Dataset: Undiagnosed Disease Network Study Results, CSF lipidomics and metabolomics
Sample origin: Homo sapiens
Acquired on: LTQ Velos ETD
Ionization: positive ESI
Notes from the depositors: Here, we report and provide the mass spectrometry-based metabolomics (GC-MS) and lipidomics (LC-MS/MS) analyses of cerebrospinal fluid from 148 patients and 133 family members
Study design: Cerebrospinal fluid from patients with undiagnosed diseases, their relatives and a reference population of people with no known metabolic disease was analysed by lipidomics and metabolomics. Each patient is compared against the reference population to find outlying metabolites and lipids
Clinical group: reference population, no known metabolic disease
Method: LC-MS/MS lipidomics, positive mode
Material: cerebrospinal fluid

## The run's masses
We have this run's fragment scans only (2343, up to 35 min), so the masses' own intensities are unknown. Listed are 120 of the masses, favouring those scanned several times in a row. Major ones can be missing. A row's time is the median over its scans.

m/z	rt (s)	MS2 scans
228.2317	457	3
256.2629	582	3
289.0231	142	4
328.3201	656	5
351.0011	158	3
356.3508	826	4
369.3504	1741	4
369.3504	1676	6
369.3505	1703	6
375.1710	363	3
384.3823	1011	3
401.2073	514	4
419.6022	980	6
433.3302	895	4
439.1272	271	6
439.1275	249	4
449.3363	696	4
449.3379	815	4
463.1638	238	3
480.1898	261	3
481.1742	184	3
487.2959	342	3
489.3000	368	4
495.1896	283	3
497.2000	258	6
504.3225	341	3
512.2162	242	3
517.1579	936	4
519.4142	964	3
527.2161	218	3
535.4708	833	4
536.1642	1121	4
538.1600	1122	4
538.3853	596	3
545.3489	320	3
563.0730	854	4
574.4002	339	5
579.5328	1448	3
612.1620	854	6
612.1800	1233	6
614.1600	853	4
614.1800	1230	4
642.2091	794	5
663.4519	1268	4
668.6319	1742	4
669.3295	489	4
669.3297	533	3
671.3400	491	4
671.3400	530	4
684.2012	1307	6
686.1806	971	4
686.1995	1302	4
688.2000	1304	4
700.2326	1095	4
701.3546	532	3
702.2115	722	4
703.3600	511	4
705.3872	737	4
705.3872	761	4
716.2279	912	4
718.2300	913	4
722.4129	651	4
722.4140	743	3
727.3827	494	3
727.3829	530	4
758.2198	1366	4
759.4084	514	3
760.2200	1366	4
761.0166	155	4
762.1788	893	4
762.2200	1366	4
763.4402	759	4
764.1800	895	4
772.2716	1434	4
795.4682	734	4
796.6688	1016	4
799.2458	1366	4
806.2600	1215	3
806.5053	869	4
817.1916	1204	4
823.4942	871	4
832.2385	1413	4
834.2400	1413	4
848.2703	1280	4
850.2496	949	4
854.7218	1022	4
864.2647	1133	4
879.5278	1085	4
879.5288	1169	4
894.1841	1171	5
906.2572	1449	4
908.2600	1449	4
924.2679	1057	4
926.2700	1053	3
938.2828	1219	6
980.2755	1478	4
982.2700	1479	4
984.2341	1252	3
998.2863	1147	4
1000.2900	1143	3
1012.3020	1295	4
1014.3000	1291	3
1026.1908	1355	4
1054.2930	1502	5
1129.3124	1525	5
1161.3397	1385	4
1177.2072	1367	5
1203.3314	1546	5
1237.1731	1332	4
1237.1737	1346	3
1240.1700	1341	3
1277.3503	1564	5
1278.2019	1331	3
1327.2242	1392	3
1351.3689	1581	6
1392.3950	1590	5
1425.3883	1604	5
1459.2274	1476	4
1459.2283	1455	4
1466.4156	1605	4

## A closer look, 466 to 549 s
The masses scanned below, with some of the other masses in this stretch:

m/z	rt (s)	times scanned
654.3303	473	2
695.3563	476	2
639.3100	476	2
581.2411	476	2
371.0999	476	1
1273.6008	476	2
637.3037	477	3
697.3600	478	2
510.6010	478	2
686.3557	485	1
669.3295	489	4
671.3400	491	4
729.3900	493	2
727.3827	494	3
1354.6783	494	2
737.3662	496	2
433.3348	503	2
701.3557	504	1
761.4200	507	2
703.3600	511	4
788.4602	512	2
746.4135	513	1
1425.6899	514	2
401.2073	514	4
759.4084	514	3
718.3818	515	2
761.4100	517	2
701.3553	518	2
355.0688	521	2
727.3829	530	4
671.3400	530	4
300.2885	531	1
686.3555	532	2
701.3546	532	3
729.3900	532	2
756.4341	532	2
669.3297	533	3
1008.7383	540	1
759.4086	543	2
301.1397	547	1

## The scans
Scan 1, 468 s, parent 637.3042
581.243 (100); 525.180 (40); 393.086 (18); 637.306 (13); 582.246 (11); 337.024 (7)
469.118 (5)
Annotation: Best ion formula, uncertain: C33H51O8P2+. Confidence 0.58.
Candidates for C33H50O8P2 [M+H]+, with the chance of each: CC(C)(C)c1ccc(OP2(=O)OCC3(CO2)COP(=O)(Oc2ccc(C(C)(C)C)cc2C(C)(C)C)OC3)c(C(C)(C)C)c1, p=47% | other, p=53%
Peak assignments: 337.024 = C11H15O8P2+ | 393.086 = C15H23O8P2+ | 469.118 = C21H27O8P2+ | 525.180 = C25H35O8P2+ | 581.243 = C29H43O8P2+ (loss of C4H8) | 637.306 = precursor

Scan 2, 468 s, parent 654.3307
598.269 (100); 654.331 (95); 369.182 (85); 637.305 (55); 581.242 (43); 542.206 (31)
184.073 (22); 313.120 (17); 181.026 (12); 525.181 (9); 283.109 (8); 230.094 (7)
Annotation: Best ion formula, uncertain: C33H54NO8P2+. This scan alone may not settle the call. Confidence 0.78.
Peak assignments: 181.026 = C5H10O5P+ | 184.073 = C5H15NO4P+ | 230.094 = C10H17NO3P+ | 283.109 = C14H20O4P+ | 313.120 = C15H22O5P+ | 369.182 = C19H30O5P+ | 542.206 = C25H38NO8P2+ | 581.242 = C29H43O8P2+ (loss of C4H11N) | 598.269 = C29H46NO8P2+ (loss of C4H8) | 637.305 = C33H51O8P2+ (loss of NH3) | 654.331 = precursor

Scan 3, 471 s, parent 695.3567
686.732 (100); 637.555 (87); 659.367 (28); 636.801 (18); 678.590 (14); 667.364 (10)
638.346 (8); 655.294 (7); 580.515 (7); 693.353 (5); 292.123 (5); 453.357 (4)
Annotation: Best ion formula, uncertain: C35H57N2O8P2+. This ion alone may not settle the call. Much of the strong signal is not assigned to this ion.

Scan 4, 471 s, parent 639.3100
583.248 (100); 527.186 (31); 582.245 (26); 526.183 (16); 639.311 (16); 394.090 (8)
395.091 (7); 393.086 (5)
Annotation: Tentative formulas, best first: C31H47N2O12+, score 0.09. Mass differences fit C4H8 to 583.248.

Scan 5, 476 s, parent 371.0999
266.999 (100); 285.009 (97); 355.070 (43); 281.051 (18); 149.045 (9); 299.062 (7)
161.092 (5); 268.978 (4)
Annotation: Low-mass fragments fit 161.092 C6H13N2O3+, 149.045 C5H9O5+.

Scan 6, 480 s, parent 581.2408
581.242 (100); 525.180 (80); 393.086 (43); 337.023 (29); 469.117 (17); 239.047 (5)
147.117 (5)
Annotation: Tentative formulas, best first: C29H43O8P2+, score 0.33. Mass differences fit C4H8 to 525.180. Low-mass fragments fit 147.117 C11H15+.

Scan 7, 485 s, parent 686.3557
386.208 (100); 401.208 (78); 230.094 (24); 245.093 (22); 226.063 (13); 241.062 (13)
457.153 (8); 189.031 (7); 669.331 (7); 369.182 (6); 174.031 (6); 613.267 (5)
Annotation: Tentative formulas, best first: C34H58NO9P2+, score 0.20.

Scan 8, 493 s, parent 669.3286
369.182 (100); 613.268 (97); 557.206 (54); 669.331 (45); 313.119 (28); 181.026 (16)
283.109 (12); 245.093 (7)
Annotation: Tentative formulas, best first: C34H55O9P2+, score 0.16. Mass differences fit C4H8 to 613.268.

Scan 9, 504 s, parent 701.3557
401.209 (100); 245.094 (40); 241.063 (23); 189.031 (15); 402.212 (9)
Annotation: Best ion formula, uncertain: C35H59O10P2+. Confidence 0.75.
Peak assignments: 189.031 = C7H10O4P+ | 241.063 = C11H14O4P+ | 245.094 = C11H18O4P+ | 401.209 = C20H34O6P+

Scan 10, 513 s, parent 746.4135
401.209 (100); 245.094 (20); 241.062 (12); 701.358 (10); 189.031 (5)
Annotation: Tentative formulas, best first: C37H66NO10P2+, score 0.42.

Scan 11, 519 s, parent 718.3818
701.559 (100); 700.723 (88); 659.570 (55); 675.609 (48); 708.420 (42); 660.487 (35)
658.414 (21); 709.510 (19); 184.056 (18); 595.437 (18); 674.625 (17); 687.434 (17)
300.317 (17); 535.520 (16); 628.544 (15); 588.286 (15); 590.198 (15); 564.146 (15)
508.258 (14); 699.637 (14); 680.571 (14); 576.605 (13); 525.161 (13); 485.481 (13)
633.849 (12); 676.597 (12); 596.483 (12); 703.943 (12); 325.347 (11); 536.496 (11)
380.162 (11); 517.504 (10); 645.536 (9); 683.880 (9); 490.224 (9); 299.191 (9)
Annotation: Best ion formula, uncertain: C35H62NO10P2+. This ion alone may not settle the call. Much of the strong signal is not assigned to this ion.

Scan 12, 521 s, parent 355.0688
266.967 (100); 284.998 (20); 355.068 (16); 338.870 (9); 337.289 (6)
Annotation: Reads as inorganic or metal-containing ion. This scan alone may not settle the call. Confidence 0.78.

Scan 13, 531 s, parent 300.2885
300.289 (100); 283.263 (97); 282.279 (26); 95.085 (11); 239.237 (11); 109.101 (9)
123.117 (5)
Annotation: [M+H]+ of C18H37NO2; probably Palmitoylethanolamide, CCCCCCCCCCCCCCCC(=O)NCCO or a near isomer. Confidence 0.74. Likely class: Organonitrogen compounds.
Peak assignments: 95.085 = C7H11+ | 109.101 = C8H13+ | 123.117 = C9H15+ | 239.237 = C16H31O+ (loss of C2H7NO) | 282.279 = C18H36NO+ (loss of H2O) | 283.263 = C18H35O2+ (loss of NH3) | 300.289 = precursor

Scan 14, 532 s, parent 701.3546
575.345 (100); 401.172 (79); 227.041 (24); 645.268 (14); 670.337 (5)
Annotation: Best ion formula, uncertain: C35H59O10P2+. This scan alone may not settle the call.

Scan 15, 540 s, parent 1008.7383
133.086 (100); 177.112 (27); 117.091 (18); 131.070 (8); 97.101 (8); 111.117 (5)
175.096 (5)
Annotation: Tentatively CCCCCCCCCCCCCCCCOCCOCCOCCOCCOCCOCCOCCOCCOCCOCCOCCOCCOCCOCCOCCOCCOCCO or a related isomer (C50H102O18, [M+NH4]+). Confidence 0.52.
Peak assignments: 97.101 = C7H13+ | 111.117 = C8H15+ | 117.091 = C6H13O2+ | 131.070 = C6H11O3+ | 133.086 = C6H13O3+ | 175.096 = C8H15O4+ | 177.112 = C8H17O4+

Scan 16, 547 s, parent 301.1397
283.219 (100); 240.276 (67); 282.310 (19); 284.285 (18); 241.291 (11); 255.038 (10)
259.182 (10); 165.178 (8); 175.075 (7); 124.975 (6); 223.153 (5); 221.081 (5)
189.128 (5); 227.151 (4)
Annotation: The ion is C16H22NaO4+. This ion alone may not settle the call.

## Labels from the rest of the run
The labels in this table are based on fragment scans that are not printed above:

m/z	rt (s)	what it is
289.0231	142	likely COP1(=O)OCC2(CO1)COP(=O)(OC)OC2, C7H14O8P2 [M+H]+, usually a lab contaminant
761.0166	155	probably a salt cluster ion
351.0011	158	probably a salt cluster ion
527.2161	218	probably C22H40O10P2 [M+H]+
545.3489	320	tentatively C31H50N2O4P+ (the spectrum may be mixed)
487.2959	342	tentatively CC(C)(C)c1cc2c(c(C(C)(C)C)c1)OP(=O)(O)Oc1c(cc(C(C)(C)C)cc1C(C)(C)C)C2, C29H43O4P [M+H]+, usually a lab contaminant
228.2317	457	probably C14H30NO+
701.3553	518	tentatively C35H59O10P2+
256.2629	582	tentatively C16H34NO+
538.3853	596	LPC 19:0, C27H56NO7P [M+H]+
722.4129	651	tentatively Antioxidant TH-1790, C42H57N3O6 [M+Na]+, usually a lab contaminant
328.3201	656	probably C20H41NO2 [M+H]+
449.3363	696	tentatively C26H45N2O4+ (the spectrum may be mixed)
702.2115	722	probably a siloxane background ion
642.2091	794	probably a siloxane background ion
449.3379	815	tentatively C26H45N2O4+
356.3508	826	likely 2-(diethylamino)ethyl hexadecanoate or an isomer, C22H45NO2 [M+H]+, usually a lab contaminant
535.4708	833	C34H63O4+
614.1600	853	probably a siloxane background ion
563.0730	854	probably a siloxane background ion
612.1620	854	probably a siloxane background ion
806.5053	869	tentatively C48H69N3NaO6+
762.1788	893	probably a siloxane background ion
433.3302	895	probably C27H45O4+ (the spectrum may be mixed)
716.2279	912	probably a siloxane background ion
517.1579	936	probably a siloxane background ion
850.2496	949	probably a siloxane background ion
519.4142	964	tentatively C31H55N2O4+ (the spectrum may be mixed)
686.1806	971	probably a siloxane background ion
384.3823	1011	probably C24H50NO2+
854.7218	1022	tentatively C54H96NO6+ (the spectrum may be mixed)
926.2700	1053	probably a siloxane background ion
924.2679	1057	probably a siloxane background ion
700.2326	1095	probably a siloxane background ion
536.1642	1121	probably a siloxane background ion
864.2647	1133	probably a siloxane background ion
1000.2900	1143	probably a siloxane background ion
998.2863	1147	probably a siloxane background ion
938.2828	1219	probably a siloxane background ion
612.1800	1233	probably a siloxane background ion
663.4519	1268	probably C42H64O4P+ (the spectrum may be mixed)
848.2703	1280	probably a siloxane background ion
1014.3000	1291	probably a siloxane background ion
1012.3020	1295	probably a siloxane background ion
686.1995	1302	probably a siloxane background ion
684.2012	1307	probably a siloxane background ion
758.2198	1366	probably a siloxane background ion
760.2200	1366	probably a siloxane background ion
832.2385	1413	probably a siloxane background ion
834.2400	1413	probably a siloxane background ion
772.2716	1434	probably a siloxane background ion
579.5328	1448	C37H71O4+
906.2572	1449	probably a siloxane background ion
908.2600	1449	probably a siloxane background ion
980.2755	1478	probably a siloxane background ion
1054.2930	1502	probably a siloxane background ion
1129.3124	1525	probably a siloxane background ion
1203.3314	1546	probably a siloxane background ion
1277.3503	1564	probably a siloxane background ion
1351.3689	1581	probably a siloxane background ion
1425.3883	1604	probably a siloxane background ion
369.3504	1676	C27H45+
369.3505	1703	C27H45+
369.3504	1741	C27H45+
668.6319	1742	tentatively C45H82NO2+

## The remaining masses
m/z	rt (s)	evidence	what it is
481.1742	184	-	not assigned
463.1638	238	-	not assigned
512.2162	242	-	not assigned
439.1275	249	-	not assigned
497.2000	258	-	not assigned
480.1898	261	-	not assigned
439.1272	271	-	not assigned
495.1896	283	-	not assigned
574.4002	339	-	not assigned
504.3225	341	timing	probably [M+NH4]+ of the molecule that gives 487.2959 (C29H43O4P), usually a lab contaminant
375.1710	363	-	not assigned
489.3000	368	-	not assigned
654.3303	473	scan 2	tentatively C33H54NO8P2+
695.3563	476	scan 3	tentatively C35H57N2O8P2+ (the spectrum may be mixed)
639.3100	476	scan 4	not assigned
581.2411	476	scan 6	not assigned
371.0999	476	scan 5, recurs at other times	not assigned (perhaps background, or a peak's tail)
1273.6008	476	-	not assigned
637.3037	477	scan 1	tentatively C33H51O8P2+
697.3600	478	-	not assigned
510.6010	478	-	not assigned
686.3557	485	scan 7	not assigned
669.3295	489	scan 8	not assigned
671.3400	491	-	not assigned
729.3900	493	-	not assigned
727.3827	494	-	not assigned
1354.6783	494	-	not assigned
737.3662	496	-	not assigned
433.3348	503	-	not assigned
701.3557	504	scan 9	tentatively C35H59O10P2+
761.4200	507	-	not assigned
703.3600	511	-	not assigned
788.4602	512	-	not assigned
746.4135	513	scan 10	not assigned
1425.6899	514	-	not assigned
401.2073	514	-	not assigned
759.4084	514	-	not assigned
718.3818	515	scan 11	tentatively C35H62NO10P2+ (the spectrum may be mixed)
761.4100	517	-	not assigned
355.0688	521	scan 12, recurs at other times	probably an inorganic or metal-containing ion (perhaps background, or a peak's tail)
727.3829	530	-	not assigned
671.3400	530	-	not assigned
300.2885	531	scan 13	likely Palmitoylethanolamide or an isomer, C18H37NO2 [M+H]+
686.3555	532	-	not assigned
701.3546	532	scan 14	tentatively C35H59O10P2+
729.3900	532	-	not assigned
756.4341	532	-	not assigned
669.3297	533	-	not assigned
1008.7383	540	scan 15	tentatively CCCCCCCCCCCCCCCCOCCOCCOCCOCCOCCOCCOCCOCCOCCOCCOCCOCCOCCOCCOCCOCCOCCO or an isomer, C50H102O18 [M+NH4]+, usually a lab contaminant
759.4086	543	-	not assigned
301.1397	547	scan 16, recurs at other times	probably C16H22NaO4+ (perhaps background, or a peak's tail)
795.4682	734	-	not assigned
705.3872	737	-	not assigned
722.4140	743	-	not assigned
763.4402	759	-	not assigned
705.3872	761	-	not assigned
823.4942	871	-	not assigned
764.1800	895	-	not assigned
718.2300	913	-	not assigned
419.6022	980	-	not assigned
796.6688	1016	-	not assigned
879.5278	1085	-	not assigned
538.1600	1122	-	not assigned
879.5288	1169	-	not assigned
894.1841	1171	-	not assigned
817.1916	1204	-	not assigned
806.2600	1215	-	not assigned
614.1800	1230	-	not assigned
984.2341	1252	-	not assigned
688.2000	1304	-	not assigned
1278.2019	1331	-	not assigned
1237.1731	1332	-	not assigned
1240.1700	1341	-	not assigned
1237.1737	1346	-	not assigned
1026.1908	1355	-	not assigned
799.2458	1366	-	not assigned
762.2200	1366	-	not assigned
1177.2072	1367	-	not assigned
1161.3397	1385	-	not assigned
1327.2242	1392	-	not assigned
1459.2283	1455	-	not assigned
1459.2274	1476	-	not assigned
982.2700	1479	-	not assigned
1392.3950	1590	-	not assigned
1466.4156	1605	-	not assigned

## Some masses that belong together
- At 342 s, 2 masses probably come from one molecule, tentatively CC(C)(C)c1cc2c(c(C(C)(C)C)c1)OP(=O)(O)Oc1c(cc(C(C)(C)C)cc1C(C)(C)C)C2 (C29H43O4P), usually a lab contaminant: 487.2959 [M+H]+ and 504.3225 [M+NH4]+.